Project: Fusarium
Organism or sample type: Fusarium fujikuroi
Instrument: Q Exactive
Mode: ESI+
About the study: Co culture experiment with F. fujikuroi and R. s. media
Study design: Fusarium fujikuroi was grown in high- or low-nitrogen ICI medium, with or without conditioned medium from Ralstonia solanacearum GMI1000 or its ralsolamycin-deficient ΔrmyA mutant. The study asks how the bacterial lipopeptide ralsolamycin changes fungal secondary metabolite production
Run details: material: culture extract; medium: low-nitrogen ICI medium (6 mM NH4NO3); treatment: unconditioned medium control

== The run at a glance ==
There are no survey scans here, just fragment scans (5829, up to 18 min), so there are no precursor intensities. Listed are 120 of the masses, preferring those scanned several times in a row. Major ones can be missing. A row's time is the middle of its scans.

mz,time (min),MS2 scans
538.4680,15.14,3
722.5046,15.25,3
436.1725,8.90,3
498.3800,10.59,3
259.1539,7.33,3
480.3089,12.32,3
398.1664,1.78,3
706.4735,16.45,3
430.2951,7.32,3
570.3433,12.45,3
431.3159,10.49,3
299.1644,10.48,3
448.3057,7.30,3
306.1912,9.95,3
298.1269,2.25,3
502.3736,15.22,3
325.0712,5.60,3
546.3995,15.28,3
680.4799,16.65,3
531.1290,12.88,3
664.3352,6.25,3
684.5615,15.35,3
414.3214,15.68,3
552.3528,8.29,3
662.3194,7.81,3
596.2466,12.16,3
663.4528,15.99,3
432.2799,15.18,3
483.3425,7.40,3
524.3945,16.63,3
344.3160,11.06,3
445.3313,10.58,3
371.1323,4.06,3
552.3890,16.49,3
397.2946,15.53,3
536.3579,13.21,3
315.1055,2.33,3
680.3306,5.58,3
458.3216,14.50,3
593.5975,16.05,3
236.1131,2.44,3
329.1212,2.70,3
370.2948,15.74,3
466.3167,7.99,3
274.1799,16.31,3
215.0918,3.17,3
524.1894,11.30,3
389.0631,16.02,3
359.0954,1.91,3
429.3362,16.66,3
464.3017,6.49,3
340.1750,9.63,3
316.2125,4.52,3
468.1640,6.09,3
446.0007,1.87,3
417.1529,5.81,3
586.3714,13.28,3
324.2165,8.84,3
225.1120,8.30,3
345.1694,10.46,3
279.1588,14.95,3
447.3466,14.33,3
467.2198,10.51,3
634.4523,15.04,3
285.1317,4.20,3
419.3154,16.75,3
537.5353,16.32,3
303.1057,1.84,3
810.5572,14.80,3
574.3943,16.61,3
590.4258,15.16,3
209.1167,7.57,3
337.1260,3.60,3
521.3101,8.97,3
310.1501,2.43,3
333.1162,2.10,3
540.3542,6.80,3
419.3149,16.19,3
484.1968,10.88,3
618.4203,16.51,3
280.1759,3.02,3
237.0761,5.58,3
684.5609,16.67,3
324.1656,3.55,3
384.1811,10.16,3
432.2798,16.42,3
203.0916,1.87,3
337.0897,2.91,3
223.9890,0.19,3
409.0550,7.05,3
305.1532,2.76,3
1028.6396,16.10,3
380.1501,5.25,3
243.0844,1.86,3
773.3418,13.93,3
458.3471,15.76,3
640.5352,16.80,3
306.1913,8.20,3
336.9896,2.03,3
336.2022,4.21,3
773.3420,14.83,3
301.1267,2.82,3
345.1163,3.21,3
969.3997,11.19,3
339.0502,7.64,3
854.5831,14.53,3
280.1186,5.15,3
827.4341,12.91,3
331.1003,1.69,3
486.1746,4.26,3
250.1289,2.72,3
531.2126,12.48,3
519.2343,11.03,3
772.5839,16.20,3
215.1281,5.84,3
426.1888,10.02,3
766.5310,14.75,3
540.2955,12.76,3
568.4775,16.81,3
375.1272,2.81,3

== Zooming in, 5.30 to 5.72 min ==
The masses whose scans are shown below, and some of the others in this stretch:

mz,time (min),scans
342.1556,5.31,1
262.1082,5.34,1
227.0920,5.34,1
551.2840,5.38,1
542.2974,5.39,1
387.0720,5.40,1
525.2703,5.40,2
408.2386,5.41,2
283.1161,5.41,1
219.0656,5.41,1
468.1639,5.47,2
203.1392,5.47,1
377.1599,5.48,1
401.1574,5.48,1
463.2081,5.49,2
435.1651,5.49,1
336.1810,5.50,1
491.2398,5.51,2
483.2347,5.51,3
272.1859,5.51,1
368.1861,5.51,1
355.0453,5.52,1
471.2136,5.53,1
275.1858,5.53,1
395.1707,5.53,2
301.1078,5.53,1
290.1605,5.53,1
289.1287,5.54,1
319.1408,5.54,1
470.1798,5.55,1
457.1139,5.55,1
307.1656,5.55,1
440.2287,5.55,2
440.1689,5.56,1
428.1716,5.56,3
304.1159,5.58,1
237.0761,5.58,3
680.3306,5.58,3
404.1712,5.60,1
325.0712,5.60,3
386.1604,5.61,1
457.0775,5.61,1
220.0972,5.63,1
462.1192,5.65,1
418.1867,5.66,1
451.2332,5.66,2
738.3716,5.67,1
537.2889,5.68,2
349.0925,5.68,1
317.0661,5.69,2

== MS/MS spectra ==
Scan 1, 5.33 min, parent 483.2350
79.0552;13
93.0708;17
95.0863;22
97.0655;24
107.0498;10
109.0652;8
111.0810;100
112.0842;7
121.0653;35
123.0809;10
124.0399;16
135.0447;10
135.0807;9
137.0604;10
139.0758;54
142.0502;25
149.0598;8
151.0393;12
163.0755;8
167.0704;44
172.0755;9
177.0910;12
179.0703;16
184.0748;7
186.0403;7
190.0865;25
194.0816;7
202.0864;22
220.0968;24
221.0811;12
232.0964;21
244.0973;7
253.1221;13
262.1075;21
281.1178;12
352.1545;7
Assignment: By mass alone: 142.0502 C6H8NO3+, 124.0399 C6H6NO2+, 123.0809 C8H11O+, 121.0653 C8H9O+, 111.0810 C7H11O+, 109.0652 C7H9O+, 107.0498 C7H7O+, 97.0655 C6H9O+, 95.0863 C7H11+, 93.0708 C7H9+, 79.0552 C6H7+. No confident formula. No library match.

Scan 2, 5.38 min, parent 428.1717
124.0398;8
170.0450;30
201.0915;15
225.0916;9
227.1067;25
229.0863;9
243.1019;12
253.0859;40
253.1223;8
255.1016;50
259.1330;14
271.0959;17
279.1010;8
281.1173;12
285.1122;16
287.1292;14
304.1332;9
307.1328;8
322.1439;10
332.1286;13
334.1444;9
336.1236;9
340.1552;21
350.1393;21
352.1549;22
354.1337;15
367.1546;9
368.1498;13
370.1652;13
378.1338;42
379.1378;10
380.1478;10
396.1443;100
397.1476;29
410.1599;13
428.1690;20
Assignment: Reads as metal adduct ion. Confidence 0.61.

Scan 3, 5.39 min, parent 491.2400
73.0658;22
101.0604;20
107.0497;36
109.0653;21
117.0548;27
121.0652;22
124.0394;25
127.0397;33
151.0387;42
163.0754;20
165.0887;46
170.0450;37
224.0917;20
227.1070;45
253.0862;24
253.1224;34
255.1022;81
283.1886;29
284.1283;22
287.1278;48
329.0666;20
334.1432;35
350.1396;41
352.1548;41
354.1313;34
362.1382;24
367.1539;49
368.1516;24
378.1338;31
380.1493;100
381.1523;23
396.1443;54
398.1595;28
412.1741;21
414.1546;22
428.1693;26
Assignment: By mass alone: 127.0397 C6H7O3+, 121.0652 C8H9O+, 117.0548 C5H9O3+, 109.0653 C7H9O+, 107.0497 C7H7O+, 101.0604 C5H9O2+, 73.0658 C4H9O+. No confident formula. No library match.

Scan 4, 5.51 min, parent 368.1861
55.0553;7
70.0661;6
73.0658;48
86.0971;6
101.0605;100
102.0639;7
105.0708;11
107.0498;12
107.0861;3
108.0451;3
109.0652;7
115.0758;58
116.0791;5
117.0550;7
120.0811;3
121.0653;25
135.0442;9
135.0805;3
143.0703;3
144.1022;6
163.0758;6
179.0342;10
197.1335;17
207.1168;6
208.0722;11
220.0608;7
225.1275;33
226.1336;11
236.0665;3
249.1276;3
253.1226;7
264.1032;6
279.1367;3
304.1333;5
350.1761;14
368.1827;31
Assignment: Best formula C22H25NO4 as [M+H]+; not identified further.
Peaks:
55.0553 C4H7+
70.0661 C4H8N+
73.0658 C4H9O+
86.0971 C5H12N+
101.0605 C5H9O2+
105.0708 C8H9+
107.0498 C7H7O+
109.0652 C7H9O+
115.0758 C6H11O2+
117.0550 C5H9O3+
121.0653 C8H9O+
135.0442 C8H7O2+
144.1022 C7H14NO2+
163.0758 C10H11O2+
179.0342 C9H7O4+ loss of C13H19N
197.1335 C15H17+ loss of C7H9NO4
207.1168 C16H15+ loss of C6H11NO4
220.0608 C11H10NO4+ loss of C11H16
225.1275 C16H17O+ loss of C6H9NO3
253.1226 C17H17O2+ loss of C5H9NO2
264.1032 C17H14NO2+ loss of C5H12O2
304.1333 C20H18NO2+
350.1761 C22H24NO3+ loss of H2O
368.1827 C22H26NO4+ (precursor)

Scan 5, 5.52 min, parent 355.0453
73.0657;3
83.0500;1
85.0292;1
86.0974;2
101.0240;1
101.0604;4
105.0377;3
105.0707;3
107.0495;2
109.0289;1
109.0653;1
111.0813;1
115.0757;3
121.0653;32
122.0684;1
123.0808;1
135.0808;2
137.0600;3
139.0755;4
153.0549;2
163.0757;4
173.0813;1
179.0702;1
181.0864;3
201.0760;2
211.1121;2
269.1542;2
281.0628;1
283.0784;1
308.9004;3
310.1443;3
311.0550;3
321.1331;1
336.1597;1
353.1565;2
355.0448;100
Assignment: By mass alone: 135.0808 C9H11O+, 121.0653 C8H9O+, 115.0757 C6H11O2+, 107.0495 C7H7O+, 105.0707 C8H9+, 101.0604 C5H9O2+, 86.0974 C5H12N+, 73.0657 C4H9O+. Ranked ion formulas (unconfirmed): C10H17N2O8P2+ 0.42. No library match.

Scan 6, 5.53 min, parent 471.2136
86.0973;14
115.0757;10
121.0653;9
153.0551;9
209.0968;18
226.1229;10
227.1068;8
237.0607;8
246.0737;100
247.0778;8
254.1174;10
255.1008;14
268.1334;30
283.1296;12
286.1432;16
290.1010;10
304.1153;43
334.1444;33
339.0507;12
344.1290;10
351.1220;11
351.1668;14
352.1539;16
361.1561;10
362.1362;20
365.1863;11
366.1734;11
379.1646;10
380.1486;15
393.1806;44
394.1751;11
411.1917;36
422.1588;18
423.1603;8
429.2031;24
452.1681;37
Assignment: Mass differences fit C2H2O to 429.2031. By mass alone: 153.0551 C8H9O3+, 121.0653 C8H9O+, 115.0757 C6H11O2+, 86.0973 C5H12N+. No confident formula. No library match.

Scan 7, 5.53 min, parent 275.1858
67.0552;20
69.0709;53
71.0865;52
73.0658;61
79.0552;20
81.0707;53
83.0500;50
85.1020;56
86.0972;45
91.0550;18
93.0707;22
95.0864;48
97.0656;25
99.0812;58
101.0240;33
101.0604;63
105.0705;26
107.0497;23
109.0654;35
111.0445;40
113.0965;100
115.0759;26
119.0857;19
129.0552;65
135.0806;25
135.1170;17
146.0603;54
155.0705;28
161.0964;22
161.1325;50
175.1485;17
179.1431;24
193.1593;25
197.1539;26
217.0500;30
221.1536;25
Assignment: By mass alone: 129.0552 C6H9O3+, 115.0759 C6H11O2+, 113.0965 C7H13O+, 101.0604 C5H9O2+, 101.0240 C4H5O3+, 99.0812 C6H11O+, 97.0656 C6H9O+, 95.0864 C7H11+, 86.0972 C5H12N+, 85.1020 C6H13+, 83.0500 C5H7O+, 81.0707 C6H9+, 73.0658 C4H9O+, 71.0865 C5H11+, 69.0709 C5H9+, 67.0552 C5H7+. Possible markers: 86.0972 (leucine or isoleucine immonium). No confident formula. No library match.

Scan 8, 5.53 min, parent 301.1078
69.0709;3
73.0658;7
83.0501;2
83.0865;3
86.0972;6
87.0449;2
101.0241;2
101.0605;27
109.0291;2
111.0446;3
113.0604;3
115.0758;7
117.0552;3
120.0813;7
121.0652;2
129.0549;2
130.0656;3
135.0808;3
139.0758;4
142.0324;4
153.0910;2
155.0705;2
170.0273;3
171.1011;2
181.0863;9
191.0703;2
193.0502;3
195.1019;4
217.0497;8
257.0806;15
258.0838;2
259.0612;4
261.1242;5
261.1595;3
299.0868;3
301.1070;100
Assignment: Mass differences fit C3H6 to 259.0612. By mass alone: 135.0808 C9H11O+, 130.0656 C9H8N+, 129.0549 C6H9O3+, 121.0652 C8H9O+, 120.0813 C8H10N+, 117.0552 C5H9O3+, 115.0758 C6H11O2+, 113.0604 C6H9O2+, 111.0446 C6H7O2+, 109.0291 C6H5O2+, 101.0605 C5H9O2+, 101.0241 C4H5O3+, 87.0449 C4H7O2+, 86.0972 C5H12N+, 83.0865 C6H11+, 83.0501 C5H7O+, 73.0658 C4H9O+, 69.0709 C5H9+. Possible markers: 120.0813 (phenylalanine immonium), 86.0972 (leucine or isoleucine immonium). No confident formula. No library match.

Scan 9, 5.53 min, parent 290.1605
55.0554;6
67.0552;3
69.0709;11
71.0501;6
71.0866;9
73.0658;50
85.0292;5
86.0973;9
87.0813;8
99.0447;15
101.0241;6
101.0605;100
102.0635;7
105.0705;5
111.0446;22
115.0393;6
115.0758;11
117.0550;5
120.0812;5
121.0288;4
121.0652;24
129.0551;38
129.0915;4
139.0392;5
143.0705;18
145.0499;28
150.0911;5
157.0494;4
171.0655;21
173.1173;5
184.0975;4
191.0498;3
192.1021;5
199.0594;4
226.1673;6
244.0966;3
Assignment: C13H24NO6+; most likely C13H20O6 as [M+NH4]+. No structure assigned. Confidence 0.78.
Peaks:
55.0554 C4H7+
69.0709 C5H9+
71.0501 C4H7O+
71.0866 C5H11+
73.0658 C4H9O+
85.0292 C4H5O2+
87.0813 C5H11O+
99.0447 C5H7O2+ loss of C8H17NO4
101.0241 C4H5O3+ loss of C9H19NO3
101.0605 C5H9O2+ loss of C8H15NO4
105.0705 C8H9+
111.0446 C6H7O2+ loss of C7H17NO4
115.0393 C5H7O3+ loss of C8H17NO3
115.0758 C6H11O2+ loss of C7H13NO4
117.0550 C5H9O3+ loss of C8H15NO3
121.0652 C8H9O+
129.0551 C6H9O3+ loss of C7H15NO3
129.0915 C7H13O2+ loss of C6H11NO4
139.0392 C7H7O3+
143.0705 C7H11O3+ loss of C6H13NO3
145.0499 C6H9O4+ loss of C7H15NO2
150.0911 C9H12NO+
171.0655 C8H11O4+ loss of C5H13NO2
173.1173 C9H17O3+ loss of C4H7NO3
184.0975 C9H14NO3+ loss of C4H10O3
192.1021 C11H14NO2+

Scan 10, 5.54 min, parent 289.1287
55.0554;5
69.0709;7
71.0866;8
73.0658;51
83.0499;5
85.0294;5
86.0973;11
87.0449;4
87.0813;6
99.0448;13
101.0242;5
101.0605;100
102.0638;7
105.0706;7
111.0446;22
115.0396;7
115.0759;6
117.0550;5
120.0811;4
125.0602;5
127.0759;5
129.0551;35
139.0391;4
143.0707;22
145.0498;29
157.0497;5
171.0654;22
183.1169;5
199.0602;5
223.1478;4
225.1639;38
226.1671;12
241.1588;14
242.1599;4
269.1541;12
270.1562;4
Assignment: Mass differences fit C6H10O4 to 143.0707. By mass alone: 143.0707 C7H11O3+, 129.0551 C6H9O3+, 127.0759 C7H11O2+, 117.0550 C5H9O3+, 115.0759 C6H11O2+, 115.0396 C5H7O3+, 111.0446 C6H7O2+, 105.0706 C8H9+, 101.0605 C5H9O2+, 101.0242 C4H5O3+, 99.0448 C5H7O2+, 87.0813 C5H11O+, 86.0973 C5H12N+, 73.0658 C4H9O+, 69.0709 C5H9+. No confident formula. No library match.

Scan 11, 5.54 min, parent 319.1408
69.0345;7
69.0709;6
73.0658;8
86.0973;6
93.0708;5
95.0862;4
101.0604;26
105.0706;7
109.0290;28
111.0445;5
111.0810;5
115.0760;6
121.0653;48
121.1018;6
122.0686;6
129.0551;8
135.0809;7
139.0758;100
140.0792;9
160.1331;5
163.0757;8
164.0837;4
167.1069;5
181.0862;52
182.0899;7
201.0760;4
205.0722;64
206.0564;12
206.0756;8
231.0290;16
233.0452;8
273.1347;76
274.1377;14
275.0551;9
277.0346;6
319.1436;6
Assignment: By mass alone: 135.0809 C9H11O+, 129.0551 C6H9O3+, 121.1018 C9H13+, 121.0653 C8H9O+, 115.0760 C6H11O2+, 111.0810 C7H11O+, 109.0290 C6H5O2+, 105.0706 C8H9+, 101.0604 C5H9O2+, 86.0973 C5H12N+, 69.0709 C5H9+, 69.0345 C4H5O+. Ranked ion formulas (unconfirmed): C15H19N4O4+ 0.35. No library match.

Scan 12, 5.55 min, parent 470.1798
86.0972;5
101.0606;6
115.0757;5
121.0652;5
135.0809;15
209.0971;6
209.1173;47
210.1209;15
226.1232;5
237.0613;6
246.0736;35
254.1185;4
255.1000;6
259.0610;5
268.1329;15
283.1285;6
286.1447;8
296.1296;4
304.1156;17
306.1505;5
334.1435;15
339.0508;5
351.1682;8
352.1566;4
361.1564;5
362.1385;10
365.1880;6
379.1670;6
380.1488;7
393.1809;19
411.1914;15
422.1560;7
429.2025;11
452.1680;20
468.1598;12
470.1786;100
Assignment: By mass alone: 135.0809 C9H11O+, 121.0652 C8H9O+, 115.0757 C6H11O2+, 101.0606 C5H9O2+, 86.0972 C5H12N+. No confident formula. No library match.

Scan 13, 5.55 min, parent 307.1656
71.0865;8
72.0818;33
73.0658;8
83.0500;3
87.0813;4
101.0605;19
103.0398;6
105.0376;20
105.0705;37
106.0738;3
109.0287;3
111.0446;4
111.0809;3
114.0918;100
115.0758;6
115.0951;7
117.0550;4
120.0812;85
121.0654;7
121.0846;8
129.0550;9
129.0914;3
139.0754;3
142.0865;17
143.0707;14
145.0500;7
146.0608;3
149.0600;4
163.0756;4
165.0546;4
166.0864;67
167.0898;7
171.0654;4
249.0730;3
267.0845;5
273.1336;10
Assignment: Tentatively Acetyl-valyl-phenylalanine, CC(=O)NC(C(=O)NC(Cc1ccccc1)C(=O)O)C(C)C or a related isomer (C16H22N2O4, [M+H]+). Confidence 0.51. Likely class: Carboxylic acids and derivatives.
Ranked candidates for C16H22N2O4 [M+H]+:
Acetyl-valyl-phenylalanine, CC(=O)NC(C(=O)NC(Cc1ccccc1)C(=O)O)C(C)C 0.23
none of these 0.77
Peaks:
71.0865 C5H11+
72.0818 C4H10N+
73.0658 C4H9O+
87.0813 C5H11O+
101.0605 C5H9O2+
103.0398 C4H7O3+
105.0705 C8H9+
111.0446 C6H7O2+ loss of C10H16N2O2
114.0918 C6H12NO+ loss of C10H11NO3
115.0758 C6H11O2+ loss of C10H12N2O2
117.0550 C5H9O3+ loss of C11H14N2O
120.0812 C8H10N+ loss of C8H13NO4
121.0654 C8H9O+ loss of C8H14N2O3
129.0550 C6H9O3+ loss of C10H14N2O
142.0865 C7H12NO2+ loss of C9H11NO2
143.0707 C7H11O3+ loss of C9H12N2O
145.0500 C6H9O4+ loss of C10H14N2
149.0600 C9H9O2+ loss of C7H14N2O2
166.0864 C9H12NO2+ loss of C7H11NO2

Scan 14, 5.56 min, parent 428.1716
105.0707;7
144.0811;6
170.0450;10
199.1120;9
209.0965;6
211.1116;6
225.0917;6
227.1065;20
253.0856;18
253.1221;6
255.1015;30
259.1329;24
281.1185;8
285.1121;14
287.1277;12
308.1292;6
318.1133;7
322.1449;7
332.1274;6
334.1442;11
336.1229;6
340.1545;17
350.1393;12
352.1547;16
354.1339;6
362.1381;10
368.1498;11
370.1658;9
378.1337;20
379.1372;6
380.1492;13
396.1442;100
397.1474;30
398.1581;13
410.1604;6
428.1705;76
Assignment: Reads as metal adduct ion. Confidence 0.61.

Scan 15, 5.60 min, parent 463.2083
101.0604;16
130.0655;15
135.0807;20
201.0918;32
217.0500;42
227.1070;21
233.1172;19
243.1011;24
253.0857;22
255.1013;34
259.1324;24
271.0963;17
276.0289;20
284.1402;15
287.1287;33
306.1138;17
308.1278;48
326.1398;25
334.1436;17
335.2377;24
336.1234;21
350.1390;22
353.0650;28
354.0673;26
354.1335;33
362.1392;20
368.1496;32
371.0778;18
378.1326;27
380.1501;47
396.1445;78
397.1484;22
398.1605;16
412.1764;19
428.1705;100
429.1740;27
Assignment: Ion formula probably C23H31N2O8+. This ion alone may not settle the call. Confidence 0.62.
Peaks:
101.0604 C5H9O2+
130.0655 C9H8N+
135.0807 C9H11O+
201.0918 C13H13O2+
217.0500 C12H9O4+
227.1070 C15H15O2+
233.1172 C14H17O3+
243.1011 C15H15O3+
253.0857 C16H13O3+
255.1013 C16H15O3+
259.1324 C16H19O3+
271.0963 C16H15O4+ loss of C7H16N2O4
284.1402 C18H20O3+•
287.1287 C17H19O4+ loss of C6H12N2O4
308.1278 C16H20O6+•
326.1398 C19H20NO4+ loss of C4H11NO4
334.1436 C21H20NO3+
336.1234 C20H18NO4+
350.1390 C21H20NO4+
354.1335 C20H20NO5+
362.1392 C22H20NO4+
368.1496 C21H22NO5+
378.1326 C19H22O8+•
380.1501 C22H22NO5+
396.1445 C22H22NO6+
398.1605 C22H24NO6+
428.1705 C23H26NO7+ loss of H2O + NH3

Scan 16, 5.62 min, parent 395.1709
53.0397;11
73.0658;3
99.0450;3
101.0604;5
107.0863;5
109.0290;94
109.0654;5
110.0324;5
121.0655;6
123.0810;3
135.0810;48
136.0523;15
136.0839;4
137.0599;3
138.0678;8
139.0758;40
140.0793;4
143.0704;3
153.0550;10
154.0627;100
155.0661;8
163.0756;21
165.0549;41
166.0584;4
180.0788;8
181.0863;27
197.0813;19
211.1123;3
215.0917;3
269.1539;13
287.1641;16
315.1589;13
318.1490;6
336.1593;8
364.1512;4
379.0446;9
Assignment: Ranked ion formulas (unconfirmed): C21H23N4O4+ 0.54; C20H27O8+ 0.46. The first would be C21H22N4O4 as [M+H]+. If C21H23N4O4+: assigned ions: 269.1539 C18H21O2+, 197.0813 C10H13O4+, 181.0863 C10H13O3+, 165.0549 C9H9O3+, 163.0756 C10H11O2+, 153.0550 C8H9O3+, 139.0758 C8H11O2+, 135.0810 C9H11O+, 121.0655 C8H9O+, 109.0654 C7H9O+, 109.0290 C6H5O2+, 107.0863 C8H11+, 101.0604 C5H9O2+, 53.0397 C4H5+. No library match.

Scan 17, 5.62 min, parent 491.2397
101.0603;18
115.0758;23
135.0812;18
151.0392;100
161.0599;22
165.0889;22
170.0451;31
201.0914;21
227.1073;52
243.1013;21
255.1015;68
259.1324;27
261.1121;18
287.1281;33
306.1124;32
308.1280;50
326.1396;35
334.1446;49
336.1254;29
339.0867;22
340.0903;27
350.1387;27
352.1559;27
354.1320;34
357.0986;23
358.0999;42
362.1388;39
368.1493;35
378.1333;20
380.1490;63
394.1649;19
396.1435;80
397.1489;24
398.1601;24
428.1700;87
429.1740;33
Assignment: By mass alone: 135.0812 C9H11O+, 115.0758 C6H11O2+, 101.0603 C5H9O2+. No confident formula. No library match.

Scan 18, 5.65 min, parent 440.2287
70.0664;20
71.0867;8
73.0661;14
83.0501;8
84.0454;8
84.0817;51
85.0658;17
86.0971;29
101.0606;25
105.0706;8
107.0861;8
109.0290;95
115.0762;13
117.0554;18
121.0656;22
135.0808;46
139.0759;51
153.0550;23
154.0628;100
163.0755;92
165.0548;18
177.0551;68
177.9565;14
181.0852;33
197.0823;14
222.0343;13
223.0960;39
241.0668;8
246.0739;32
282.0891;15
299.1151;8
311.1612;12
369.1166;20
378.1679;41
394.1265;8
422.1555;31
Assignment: By mass alone: 135.0808 C9H11O+, 121.0656 C8H9O+, 117.0554 C5H9O3+, 115.0762 C6H11O2+, 109.0290 C6H5O2+, 107.0861 C8H11+, 105.0706 C8H9+, 101.0606 C5H9O2+, 86.0971 C5H12N+, 85.0658 C5H9O+, 84.0817 C5H10N+, 84.0454 C4H6NO+, 83.0501 C5H7O+. Possible markers: 86.0971 (leucine or isoleucine immonium), 84.0817 (lysine or pipecolate immonium). No confident formula. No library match.

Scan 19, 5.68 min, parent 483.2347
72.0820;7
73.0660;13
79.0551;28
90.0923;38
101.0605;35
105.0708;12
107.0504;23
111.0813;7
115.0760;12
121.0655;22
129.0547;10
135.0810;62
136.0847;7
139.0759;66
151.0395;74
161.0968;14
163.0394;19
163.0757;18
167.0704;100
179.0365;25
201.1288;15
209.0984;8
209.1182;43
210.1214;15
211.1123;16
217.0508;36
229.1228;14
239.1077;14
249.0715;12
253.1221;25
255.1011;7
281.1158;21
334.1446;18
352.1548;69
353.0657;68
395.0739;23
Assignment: By mass alone: 135.0810 C9H11O+, 121.0655 C8H9O+, 115.0760 C6H11O2+, 111.0813 C7H11O+, 105.0708 C8H9+, 101.0605 C5H9O2+, 90.0923 C4H12NO+, 79.0551 C6H7+. No confident formula. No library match.

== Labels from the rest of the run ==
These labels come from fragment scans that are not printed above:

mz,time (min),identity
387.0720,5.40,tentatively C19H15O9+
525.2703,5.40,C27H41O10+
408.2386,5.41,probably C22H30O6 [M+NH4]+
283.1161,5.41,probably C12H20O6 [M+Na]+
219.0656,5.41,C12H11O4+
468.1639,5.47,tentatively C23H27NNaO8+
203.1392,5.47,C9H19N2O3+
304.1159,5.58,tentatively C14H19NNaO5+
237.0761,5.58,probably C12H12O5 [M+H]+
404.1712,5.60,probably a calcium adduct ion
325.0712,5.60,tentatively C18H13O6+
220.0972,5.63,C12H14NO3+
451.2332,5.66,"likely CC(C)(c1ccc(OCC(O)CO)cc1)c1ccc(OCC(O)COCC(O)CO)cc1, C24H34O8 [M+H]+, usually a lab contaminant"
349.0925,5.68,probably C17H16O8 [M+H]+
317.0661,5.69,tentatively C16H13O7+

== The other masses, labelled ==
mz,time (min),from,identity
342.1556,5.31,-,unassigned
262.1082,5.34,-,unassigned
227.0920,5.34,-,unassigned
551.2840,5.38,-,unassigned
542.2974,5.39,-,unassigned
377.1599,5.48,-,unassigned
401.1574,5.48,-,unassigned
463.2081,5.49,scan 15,tentatively C23H31N2O8+
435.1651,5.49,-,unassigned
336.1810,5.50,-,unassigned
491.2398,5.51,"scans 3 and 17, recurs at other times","unassigned (perhaps background, or a peak's tail)"
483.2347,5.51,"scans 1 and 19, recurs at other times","unassigned (perhaps background, or a peak's tail)"
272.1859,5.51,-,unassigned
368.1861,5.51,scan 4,probably C22H25NO4 [M+H]+
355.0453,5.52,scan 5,unassigned
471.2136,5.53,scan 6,unassigned
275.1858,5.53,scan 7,unassigned
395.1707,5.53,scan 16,unassigned
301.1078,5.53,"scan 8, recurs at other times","unassigned (perhaps background, or a peak's tail)"
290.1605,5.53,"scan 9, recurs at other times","probably C13H20O6 [M+NH4]+ (perhaps background, or a peak's tail)"
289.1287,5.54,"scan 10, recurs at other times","unassigned (perhaps background, or a peak's tail)"
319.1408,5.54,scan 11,unassigned
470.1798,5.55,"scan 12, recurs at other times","unassigned (perhaps background, or a peak's tail)"
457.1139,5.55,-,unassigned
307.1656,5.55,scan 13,"tentatively Acetyl-valyl-phenylalanine or an isomer, C16H22N2O4 [M+H]+"
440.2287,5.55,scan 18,unassigned
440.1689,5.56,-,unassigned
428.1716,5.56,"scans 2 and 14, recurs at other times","probably a metal adduct ion (perhaps background, or a peak's tail)"
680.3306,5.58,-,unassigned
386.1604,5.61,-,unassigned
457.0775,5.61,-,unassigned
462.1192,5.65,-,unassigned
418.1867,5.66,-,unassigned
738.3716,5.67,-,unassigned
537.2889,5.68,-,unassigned